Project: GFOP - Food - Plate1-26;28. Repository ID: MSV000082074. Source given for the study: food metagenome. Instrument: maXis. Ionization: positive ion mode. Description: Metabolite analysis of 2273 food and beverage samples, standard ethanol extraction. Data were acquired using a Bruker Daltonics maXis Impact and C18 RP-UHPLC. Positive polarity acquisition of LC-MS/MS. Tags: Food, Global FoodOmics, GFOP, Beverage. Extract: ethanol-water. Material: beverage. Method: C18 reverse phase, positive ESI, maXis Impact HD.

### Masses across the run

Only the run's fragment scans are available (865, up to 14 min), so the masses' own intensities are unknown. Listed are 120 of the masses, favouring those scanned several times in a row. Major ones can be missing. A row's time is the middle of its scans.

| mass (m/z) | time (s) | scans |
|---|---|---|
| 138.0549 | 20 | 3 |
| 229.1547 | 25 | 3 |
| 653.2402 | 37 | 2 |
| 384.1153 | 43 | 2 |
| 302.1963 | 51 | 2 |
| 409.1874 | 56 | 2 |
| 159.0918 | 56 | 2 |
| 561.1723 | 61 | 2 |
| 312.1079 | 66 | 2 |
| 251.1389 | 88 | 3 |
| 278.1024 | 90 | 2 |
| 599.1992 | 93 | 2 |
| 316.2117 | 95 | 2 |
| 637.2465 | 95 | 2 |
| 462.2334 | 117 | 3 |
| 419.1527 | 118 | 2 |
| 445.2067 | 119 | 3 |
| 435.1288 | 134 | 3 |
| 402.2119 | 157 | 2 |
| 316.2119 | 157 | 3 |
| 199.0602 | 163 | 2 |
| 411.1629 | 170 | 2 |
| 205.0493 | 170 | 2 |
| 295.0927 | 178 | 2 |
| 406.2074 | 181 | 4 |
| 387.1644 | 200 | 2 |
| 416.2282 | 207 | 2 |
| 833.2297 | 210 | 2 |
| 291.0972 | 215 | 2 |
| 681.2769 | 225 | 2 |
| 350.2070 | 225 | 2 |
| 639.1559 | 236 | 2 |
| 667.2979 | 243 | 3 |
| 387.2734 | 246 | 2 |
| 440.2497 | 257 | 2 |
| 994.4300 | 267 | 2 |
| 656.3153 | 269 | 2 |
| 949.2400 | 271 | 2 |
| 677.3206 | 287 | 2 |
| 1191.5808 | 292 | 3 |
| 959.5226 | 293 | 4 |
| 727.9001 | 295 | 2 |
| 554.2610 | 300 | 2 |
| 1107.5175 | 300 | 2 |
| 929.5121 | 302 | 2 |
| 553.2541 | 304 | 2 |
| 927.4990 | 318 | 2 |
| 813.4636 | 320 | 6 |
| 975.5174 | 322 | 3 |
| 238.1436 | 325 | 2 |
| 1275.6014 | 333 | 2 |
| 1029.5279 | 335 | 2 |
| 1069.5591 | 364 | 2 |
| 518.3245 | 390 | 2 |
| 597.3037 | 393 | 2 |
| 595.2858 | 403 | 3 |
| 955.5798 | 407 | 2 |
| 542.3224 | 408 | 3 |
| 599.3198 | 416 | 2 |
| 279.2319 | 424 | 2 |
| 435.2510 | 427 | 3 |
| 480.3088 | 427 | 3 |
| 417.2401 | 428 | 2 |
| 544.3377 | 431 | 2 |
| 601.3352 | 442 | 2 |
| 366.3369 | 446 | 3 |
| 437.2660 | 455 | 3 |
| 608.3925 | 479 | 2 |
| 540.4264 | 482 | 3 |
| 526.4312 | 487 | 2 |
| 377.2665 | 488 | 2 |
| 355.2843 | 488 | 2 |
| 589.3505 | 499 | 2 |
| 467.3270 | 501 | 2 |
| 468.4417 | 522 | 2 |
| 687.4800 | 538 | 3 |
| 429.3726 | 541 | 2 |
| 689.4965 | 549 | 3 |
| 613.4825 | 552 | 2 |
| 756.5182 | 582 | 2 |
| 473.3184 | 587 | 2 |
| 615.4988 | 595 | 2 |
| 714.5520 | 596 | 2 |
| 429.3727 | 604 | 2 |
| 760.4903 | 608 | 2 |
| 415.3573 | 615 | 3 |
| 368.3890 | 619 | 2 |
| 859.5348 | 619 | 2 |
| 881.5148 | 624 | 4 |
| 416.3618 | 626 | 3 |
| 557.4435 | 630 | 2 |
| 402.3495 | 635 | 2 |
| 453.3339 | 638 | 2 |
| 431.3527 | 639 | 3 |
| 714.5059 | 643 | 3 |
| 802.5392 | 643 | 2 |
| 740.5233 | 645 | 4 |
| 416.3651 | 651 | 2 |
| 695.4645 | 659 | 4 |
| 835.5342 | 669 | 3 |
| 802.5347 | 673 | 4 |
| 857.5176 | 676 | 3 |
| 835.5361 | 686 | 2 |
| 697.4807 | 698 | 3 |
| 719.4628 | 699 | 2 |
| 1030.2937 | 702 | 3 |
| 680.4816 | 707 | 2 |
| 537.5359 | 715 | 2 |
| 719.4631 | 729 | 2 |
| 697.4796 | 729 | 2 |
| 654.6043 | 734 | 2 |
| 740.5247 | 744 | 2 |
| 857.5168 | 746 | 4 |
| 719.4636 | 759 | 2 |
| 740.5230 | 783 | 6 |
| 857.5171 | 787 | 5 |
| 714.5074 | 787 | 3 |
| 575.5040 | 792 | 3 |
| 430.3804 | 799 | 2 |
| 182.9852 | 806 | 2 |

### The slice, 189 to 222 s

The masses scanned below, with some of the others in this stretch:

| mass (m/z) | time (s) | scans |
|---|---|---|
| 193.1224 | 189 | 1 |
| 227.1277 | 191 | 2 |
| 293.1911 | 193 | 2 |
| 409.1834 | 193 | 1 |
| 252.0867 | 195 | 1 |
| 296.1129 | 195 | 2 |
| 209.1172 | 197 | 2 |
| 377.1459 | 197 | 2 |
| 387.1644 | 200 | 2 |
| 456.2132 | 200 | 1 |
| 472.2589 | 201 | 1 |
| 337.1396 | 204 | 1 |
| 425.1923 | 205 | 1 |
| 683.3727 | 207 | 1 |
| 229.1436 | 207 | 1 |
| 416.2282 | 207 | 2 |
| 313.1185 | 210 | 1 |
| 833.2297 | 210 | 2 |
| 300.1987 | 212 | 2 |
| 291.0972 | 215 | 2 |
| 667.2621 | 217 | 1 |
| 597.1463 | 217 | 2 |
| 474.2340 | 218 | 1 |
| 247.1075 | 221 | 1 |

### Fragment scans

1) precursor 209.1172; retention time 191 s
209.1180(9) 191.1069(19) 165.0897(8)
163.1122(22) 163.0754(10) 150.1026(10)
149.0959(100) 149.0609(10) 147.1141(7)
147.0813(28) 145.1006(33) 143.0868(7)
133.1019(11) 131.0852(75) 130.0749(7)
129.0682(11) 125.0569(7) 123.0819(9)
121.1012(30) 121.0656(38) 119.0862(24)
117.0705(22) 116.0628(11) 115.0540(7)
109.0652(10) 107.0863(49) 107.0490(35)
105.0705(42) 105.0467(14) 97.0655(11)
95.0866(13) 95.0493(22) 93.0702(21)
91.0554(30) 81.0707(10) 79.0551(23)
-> [M+H-H2O]+ of C12H18O4; a weak lead is 12-hydroxyjasmonic acid, O=C(O)CC1CCC(=O)C1CC=CCCO or something close to it.
Peak formulas, by exact mass:
  209.1180 C12H17O3+ precursor
  191.1069 C12H15O2+ (loss of H2O)
  163.1122 C11H15O+ (loss of CH2O2)
  163.0754 C10H11O2+ (loss of C2H6O)
  149.0959 C10H13O+ (loss of C2H4O2)
  147.0813 C10H11O+ (loss of C2H6O2)
  145.1006 C11H13+ (loss of CH2O2 + H2O)
  133.1019 C10H13+ (loss of C2H4O3)
  131.0852 C10H11+ (loss of C2H6O3)
  121.1012 C9H13+ (loss of C3H4O3)
  121.0656 C8H9O+ (loss of C4H8O2)
  119.0862 C9H11+ (loss of C3H6O3)
  117.0705 C9H9+ (loss of C3H8O3)
  116.0628 C9H8+•
  115.0540 C9H7+
  109.0652 C7H9O+
  107.0863 C8H11+
  107.0490 C7H7O+
  105.0705 C8H9+
  97.0655 C6H9O+
  95.0493 C6H7O+
  93.0702 C7H9+
  81.0707 C6H9+
  79.0551 C6H7+
Structure candidates for C12H18O4 [M+H-H2O]+, most likely first:
  12-hydroxyjasmonic acid, O=C(O)CC1CCC(=O)C1CC=CCCO (22%)
  4'-hydroxyjasmonic acid, CC(O)C=CCC1C(=O)CCC1CC(=O)O (6%)
  not listed (72%)

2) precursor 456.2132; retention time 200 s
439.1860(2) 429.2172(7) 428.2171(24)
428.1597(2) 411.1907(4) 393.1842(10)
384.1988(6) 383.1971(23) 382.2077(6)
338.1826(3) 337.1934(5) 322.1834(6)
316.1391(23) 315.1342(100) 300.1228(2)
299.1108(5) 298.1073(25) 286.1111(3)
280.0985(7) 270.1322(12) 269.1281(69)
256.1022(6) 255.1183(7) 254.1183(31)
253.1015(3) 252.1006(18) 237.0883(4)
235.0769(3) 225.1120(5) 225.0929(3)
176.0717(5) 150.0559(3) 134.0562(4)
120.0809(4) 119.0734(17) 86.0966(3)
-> [M+H]+ of C24H29N3O6; a weak lead is Renieramide, CC(C)CC1NC(=O)C(N)Cc2ccc(O)c(c2)Oc2ccc(cc2)CC(C(=O)O)NC1=O or something close to it. Likely class: Carboxylic acids and derivatives.
Peak formulas, by exact mass:
  428.2171 C23H30N3O5+ (loss of CO)
  383.1971 C22H27N2O4+ (loss of C2H3NO2)
  315.1342 C17H19N2O4+
  298.1073 C17H16NO4+
  269.1281 C16H17N2O2+
  254.1183 C16H16NO2+
  225.1120 C12H17O4+
  134.0562 C3H8N3O3+
  120.0809 C8H10N+
  119.0734 C8H9N+•
Structure candidates for C24H29N3O6 [M+H]+, most likely first:
  Renieramide, CC(C)CC1NC(=O)C(N)Cc2ccc(O)c(c2)Oc2ccc(cc2)CC(C(=O)O)NC1=O (35%)
  CCC(C)C1NC(=O)C(N)Cc2ccc(O)c(c2)Oc2ccc(cc2)CC(C(=O)O)NC1=O (in silico) (7%)
  not listed (58%)

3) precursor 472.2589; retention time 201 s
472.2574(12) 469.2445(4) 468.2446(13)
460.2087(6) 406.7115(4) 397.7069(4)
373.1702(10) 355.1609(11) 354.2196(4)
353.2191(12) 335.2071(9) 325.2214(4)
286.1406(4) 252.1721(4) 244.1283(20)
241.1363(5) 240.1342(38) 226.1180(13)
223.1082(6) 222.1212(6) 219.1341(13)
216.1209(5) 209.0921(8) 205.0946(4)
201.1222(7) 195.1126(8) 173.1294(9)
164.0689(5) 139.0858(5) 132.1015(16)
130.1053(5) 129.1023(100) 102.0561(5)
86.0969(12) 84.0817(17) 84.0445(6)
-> By mass alone: 129.1023 C6H13N2O+, 86.0969 C5H12N+, 84.0445 C4H6NO+. No formula scored well. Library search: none.

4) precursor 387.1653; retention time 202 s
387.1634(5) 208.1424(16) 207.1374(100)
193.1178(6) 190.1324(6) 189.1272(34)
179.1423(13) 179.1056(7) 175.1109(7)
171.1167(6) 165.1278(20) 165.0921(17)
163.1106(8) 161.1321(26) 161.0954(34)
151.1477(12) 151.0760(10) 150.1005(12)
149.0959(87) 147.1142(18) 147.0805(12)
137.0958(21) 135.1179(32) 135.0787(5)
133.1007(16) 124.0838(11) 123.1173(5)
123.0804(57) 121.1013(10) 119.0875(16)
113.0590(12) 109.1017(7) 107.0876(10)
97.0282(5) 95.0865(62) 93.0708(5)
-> By mass alone: 171.1167 C13H15+, 165.1278 C11H17O+, 161.1321 C12H17+, 151.1477 C11H19+, 151.0760 C9H11O2+, 149.0959 C10H13O+, 133.1007 C10H13+, 123.1173 C9H15+, 123.0804 C8H11O+, 121.1013 C9H13+, 109.1017 C8H13+. No formula scored well. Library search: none.

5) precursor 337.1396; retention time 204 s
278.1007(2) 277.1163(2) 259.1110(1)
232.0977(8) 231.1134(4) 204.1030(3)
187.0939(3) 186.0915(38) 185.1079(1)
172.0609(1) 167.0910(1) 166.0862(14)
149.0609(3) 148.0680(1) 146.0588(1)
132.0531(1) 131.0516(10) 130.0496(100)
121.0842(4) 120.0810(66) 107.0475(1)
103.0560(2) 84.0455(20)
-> Ion C16H21N2O6+, likely [M+H]+ of C16H20N2O6; structure open. Likely class: Carboxylic acids and derivatives.
Peak formulas, by exact mass:
  232.0977 C13H14NO3+
  186.0915 C12H12NO+
  166.0862 C9H12NO2+
  130.0496 C5H8NO3+
  120.0810 C8H10N+
Structure candidates for C16H20N2O6 [M+H]+, most likely first:
  CC(=O)NC(CCC(=O)NC(Cc1ccccc1)C(=O)O)C(=O)O (in silico) (19%)
  not listed (81%)

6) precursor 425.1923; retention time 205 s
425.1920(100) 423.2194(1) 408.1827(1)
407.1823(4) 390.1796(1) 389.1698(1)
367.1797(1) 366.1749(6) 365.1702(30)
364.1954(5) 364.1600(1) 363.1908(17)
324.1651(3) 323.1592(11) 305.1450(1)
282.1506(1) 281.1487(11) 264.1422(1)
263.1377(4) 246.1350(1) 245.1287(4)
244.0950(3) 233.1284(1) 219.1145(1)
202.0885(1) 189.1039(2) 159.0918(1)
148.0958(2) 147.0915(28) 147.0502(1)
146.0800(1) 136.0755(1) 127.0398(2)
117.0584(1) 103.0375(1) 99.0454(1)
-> Best ion formula, uncertain: C20H29N2O8+. The call may need more than this one scan.
Peak formulas, by exact mass:
  425.1920 C20H29N2O8+ precursor
  407.1823 C20H27N2O7+ (loss of H2O)
  365.1702 C18H25N2O6+ (loss of C2H4O2)
  363.1908 C19H27N2O5+ (loss of CH2O3)
  323.1592 C16H23N2O5+
  281.1487 C14H21N2O4+
  245.1287 C14H17N2O2+
  244.0950 C11H16O6+•
  159.0918 C10H11N2+
  147.0915 C9H11N2+
  136.0755 C8H10NO+
  127.0398 C6H7O3+

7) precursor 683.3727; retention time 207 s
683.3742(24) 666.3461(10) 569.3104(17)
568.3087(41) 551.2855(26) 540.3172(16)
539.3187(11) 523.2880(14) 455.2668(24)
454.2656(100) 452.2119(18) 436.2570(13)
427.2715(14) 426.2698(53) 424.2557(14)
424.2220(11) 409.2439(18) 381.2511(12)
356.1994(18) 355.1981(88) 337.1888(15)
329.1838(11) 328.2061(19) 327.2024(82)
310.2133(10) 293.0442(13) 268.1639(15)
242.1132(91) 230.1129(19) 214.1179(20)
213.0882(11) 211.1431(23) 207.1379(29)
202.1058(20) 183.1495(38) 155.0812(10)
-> Ion C30H51N8O10+, likely [M+H]+ of C30H50N8O10; structure open. Likely class: Polypeptides.
Peak formulas, by exact mass:
  683.3742 C30H51N8O10+ precursor
  666.3461 C30H48N7O10+ (loss of NH3)
  568.3087 C25H42N7O8+
  539.3187 C25H43N6O7+
  523.2880 C24H39N6O7+
  424.2220 C21H32N2O7+•
  337.1888 C17H21N8+
  329.1838 C15H21N8O+
  310.2133 C16H28N3O3+
  242.1132 C10H16N3O4+
  230.1129 C9H16N3O4+
  214.1179 C9H16N3O3+
  213.0882 C10H9N6+
  211.1431 C9H17N5O+•
  207.1379 C13H19O2+
  183.1495 C10H19N2O+
  155.0812 C7H11N2O2+

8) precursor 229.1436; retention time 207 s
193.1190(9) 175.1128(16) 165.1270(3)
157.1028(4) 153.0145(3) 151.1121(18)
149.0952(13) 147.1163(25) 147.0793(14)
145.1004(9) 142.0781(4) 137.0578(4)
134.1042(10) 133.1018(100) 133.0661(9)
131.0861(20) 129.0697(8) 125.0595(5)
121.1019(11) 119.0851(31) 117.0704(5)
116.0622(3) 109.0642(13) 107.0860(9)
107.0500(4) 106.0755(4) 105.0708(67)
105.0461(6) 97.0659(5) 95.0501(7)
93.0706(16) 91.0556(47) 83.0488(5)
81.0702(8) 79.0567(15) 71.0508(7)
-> Ion C12H21O4+, likely [M+H]+ of C12H20O4; structure open.
Peak formulas, by exact mass:
  175.1128 C12H15O+ (loss of 3 H2O)
  151.1121 C10H15O+ (loss of C2H6O3)
  149.0952 C10H13O+
  147.1163 C11H15+
  145.1004 C11H13+
  133.1018 C10H13+
  131.0861 C10H11+
  129.0697 C10H9+
  125.0595 C7H9O2+
  121.1019 C9H13+
  119.0851 C9H11+
  117.0704 C9H9+
  109.0642 C7H9O+
  107.0860 C8H11+
  105.0708 C8H9+
  95.0501 C6H7O+
  93.0706 C7H9+
  83.0488 C5H7O+
  81.0702 C6H9+

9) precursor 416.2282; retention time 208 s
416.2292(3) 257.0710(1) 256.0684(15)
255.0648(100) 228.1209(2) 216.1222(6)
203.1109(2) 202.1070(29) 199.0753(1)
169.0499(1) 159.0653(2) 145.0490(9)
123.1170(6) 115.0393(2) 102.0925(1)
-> The ion is C20H34NO8+. This scan alone may not settle the call. Much of the strong signal is not assigned to this ion.

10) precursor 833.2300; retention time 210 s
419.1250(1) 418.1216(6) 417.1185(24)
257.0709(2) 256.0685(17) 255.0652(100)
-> The ion is C42H41O18+.
Peak formulas, by exact mass:
  417.1185 C21H21O9+
  255.0652 C15H11O4+

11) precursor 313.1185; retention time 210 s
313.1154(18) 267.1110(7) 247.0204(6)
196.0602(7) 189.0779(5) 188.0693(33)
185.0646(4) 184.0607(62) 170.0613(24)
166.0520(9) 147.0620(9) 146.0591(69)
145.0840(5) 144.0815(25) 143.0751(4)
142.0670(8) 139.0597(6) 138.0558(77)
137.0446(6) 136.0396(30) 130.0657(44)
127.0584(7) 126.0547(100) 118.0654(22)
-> By mass alone: 144.0815 C10H10N+, 130.0657 C9H8N+, 126.0547 C6H8NO2+, 118.0654 C8H8N+. Often a marker: 130.0657 (indole methylene); isomers are possible. No formula scored well. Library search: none.

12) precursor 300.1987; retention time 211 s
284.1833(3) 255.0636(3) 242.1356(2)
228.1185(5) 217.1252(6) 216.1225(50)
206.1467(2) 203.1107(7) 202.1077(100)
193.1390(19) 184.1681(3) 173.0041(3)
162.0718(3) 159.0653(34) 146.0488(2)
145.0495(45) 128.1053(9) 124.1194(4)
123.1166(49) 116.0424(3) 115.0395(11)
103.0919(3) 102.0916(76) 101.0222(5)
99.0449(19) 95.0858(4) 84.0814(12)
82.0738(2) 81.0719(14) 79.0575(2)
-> Probably not a sample metabolite as such: magnesium adduct ion, MgC12H31NO4Na+.

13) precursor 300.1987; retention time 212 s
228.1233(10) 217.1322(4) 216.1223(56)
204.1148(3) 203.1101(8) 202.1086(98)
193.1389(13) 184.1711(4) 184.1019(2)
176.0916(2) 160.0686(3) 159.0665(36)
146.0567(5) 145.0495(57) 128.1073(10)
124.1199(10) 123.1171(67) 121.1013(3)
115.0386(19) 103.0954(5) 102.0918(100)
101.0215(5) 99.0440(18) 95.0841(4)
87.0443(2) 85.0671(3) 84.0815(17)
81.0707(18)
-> Probably not a sample metabolite as such: magnesium adduct ion, MgC12H31NO4Na+.

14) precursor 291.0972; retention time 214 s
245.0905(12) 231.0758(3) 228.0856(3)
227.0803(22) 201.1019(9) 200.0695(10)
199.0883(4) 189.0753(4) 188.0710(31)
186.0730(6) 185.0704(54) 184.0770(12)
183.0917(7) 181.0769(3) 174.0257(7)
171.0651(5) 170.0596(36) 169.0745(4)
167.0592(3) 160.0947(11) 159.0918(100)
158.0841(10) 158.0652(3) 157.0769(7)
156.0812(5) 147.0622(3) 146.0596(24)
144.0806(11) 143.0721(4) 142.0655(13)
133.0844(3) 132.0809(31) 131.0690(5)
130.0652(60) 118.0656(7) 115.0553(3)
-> [M+H]+ of C14H14N2O5; best candidate, uncertain: Malonyltryptophan, O=C(O)CC(=O)NC(Cc1c[nH]c2ccccc12)C(=O)O. Likely class: Carboxylic acids and derivatives.
Peak formulas, by exact mass:
  201.1019 C12H13N2O+ (loss of C2H2O4)
  188.0710 C11H10NO2+
  185.0704 C11H9N2O+
  183.0917 C12H11N2+
  170.0596 C11H8NO+
  159.0918 C10H11N2+
  158.0841 C10H10N2+•
  157.0769 C10H9N2+
  156.0812 C11H10N+
  146.0596 C9H8NO+
  144.0806 C10H10N+
  142.0655 C10H8N+
  132.0809 C9H10N+
  130.0652 C9H8N+
  118.0656 C8H8N+
Structure candidates for C14H14N2O5 [M+H]+, most likely first:
  Malonyltryptophan, O=C(O)CC(=O)NC(Cc1c[nH]c2ccccc12)C(=O)O (66%)
  not listed (34%)

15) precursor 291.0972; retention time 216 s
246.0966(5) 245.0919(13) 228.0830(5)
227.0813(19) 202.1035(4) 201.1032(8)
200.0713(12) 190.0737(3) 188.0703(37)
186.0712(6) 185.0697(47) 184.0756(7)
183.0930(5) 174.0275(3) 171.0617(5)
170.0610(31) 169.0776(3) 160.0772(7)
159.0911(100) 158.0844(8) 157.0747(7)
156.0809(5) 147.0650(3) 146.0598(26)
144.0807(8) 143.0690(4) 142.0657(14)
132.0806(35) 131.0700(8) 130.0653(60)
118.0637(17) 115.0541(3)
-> [M+H]+ of C14H14N2O5; best candidate, uncertain: Malonyltryptophan, O=C(O)CC(=O)NC(Cc1c[nH]c2ccccc12)C(=O)O. Likely class: Carboxylic acids and derivatives.
Peak formulas, by exact mass:
  245.0919 C13H13N2O3+ (loss of CH2O2)
  227.0813 C13H11N2O2+ (loss of CH2O2 + H2O)
  201.1032 C12H13N2O+ (loss of C2H2O4)
  200.0713 C12H10NO2+ (loss of C2H5NO3)
  188.0703 C11H10NO2+
  184.0756 C12H10NO+
  170.0610 C11H8NO+
  159.0911 C10H11N2+
  156.0809 C11H10N+
  146.0598 C9H8NO+
  144.0807 C10H10N+
  142.0657 C10H8N+
  132.0806 C9H10N+
  130.0653 C9H8N+
Structure candidates for C14H14N2O5 [M+H]+, most likely first:
  Malonyltryptophan, O=C(O)CC(=O)NC(Cc1c[nH]c2ccccc12)C(=O)O (66%)
  not listed (34%)

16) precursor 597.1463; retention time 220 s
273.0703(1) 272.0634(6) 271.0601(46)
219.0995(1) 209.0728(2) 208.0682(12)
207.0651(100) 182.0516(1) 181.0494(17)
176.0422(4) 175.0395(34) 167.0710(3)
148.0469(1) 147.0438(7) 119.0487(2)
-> Best ion formula, uncertain: C26H29O16+.
Peak formulas, by exact mass:
  271.0601 C15H11O5+
  207.0651 C11H11O4+
  181.0494 C9H9O4+
  175.0395 C10H7O3+
  147.0438 C9H7O2+

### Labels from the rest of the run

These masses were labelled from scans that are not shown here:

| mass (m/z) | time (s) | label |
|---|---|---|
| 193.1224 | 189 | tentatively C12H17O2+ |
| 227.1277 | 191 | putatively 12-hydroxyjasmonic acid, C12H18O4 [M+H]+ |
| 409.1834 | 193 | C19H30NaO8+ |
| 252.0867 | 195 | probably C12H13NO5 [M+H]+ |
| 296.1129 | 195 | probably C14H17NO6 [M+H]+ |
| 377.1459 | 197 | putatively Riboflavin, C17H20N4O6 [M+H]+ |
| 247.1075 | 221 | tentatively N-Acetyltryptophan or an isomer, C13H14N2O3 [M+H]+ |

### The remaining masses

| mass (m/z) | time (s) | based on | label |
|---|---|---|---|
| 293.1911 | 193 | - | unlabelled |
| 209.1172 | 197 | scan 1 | tentatively 12-hydroxyjasmonic acid or an isomer, C12H18O4 [M+H-H2O]+ |
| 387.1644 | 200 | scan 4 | unlabelled |
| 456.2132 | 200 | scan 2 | tentatively Renieramide or an isomer, C24H29N3O6 [M+H]+ |
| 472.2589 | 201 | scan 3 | unlabelled |
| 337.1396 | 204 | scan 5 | probably C16H20N2O6 [M+H]+ |
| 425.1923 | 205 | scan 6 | tentatively C20H29N2O8+ |
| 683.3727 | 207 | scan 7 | probably C30H50N8O10 [M+H]+ |
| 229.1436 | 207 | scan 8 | probably C12H20O4 [M+H]+ |
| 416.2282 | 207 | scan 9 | probably C20H34NO8+ (the spectrum may be mixed) |
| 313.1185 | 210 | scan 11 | unlabelled |
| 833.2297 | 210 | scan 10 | C42H41O18+ |
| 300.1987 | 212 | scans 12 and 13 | probably a magnesium adduct ion |
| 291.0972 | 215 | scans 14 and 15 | tentatively Malonyltryptophan, C14H14N2O5 [M+H]+ |
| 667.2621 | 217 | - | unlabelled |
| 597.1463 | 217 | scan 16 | tentatively C26H29O16+ |
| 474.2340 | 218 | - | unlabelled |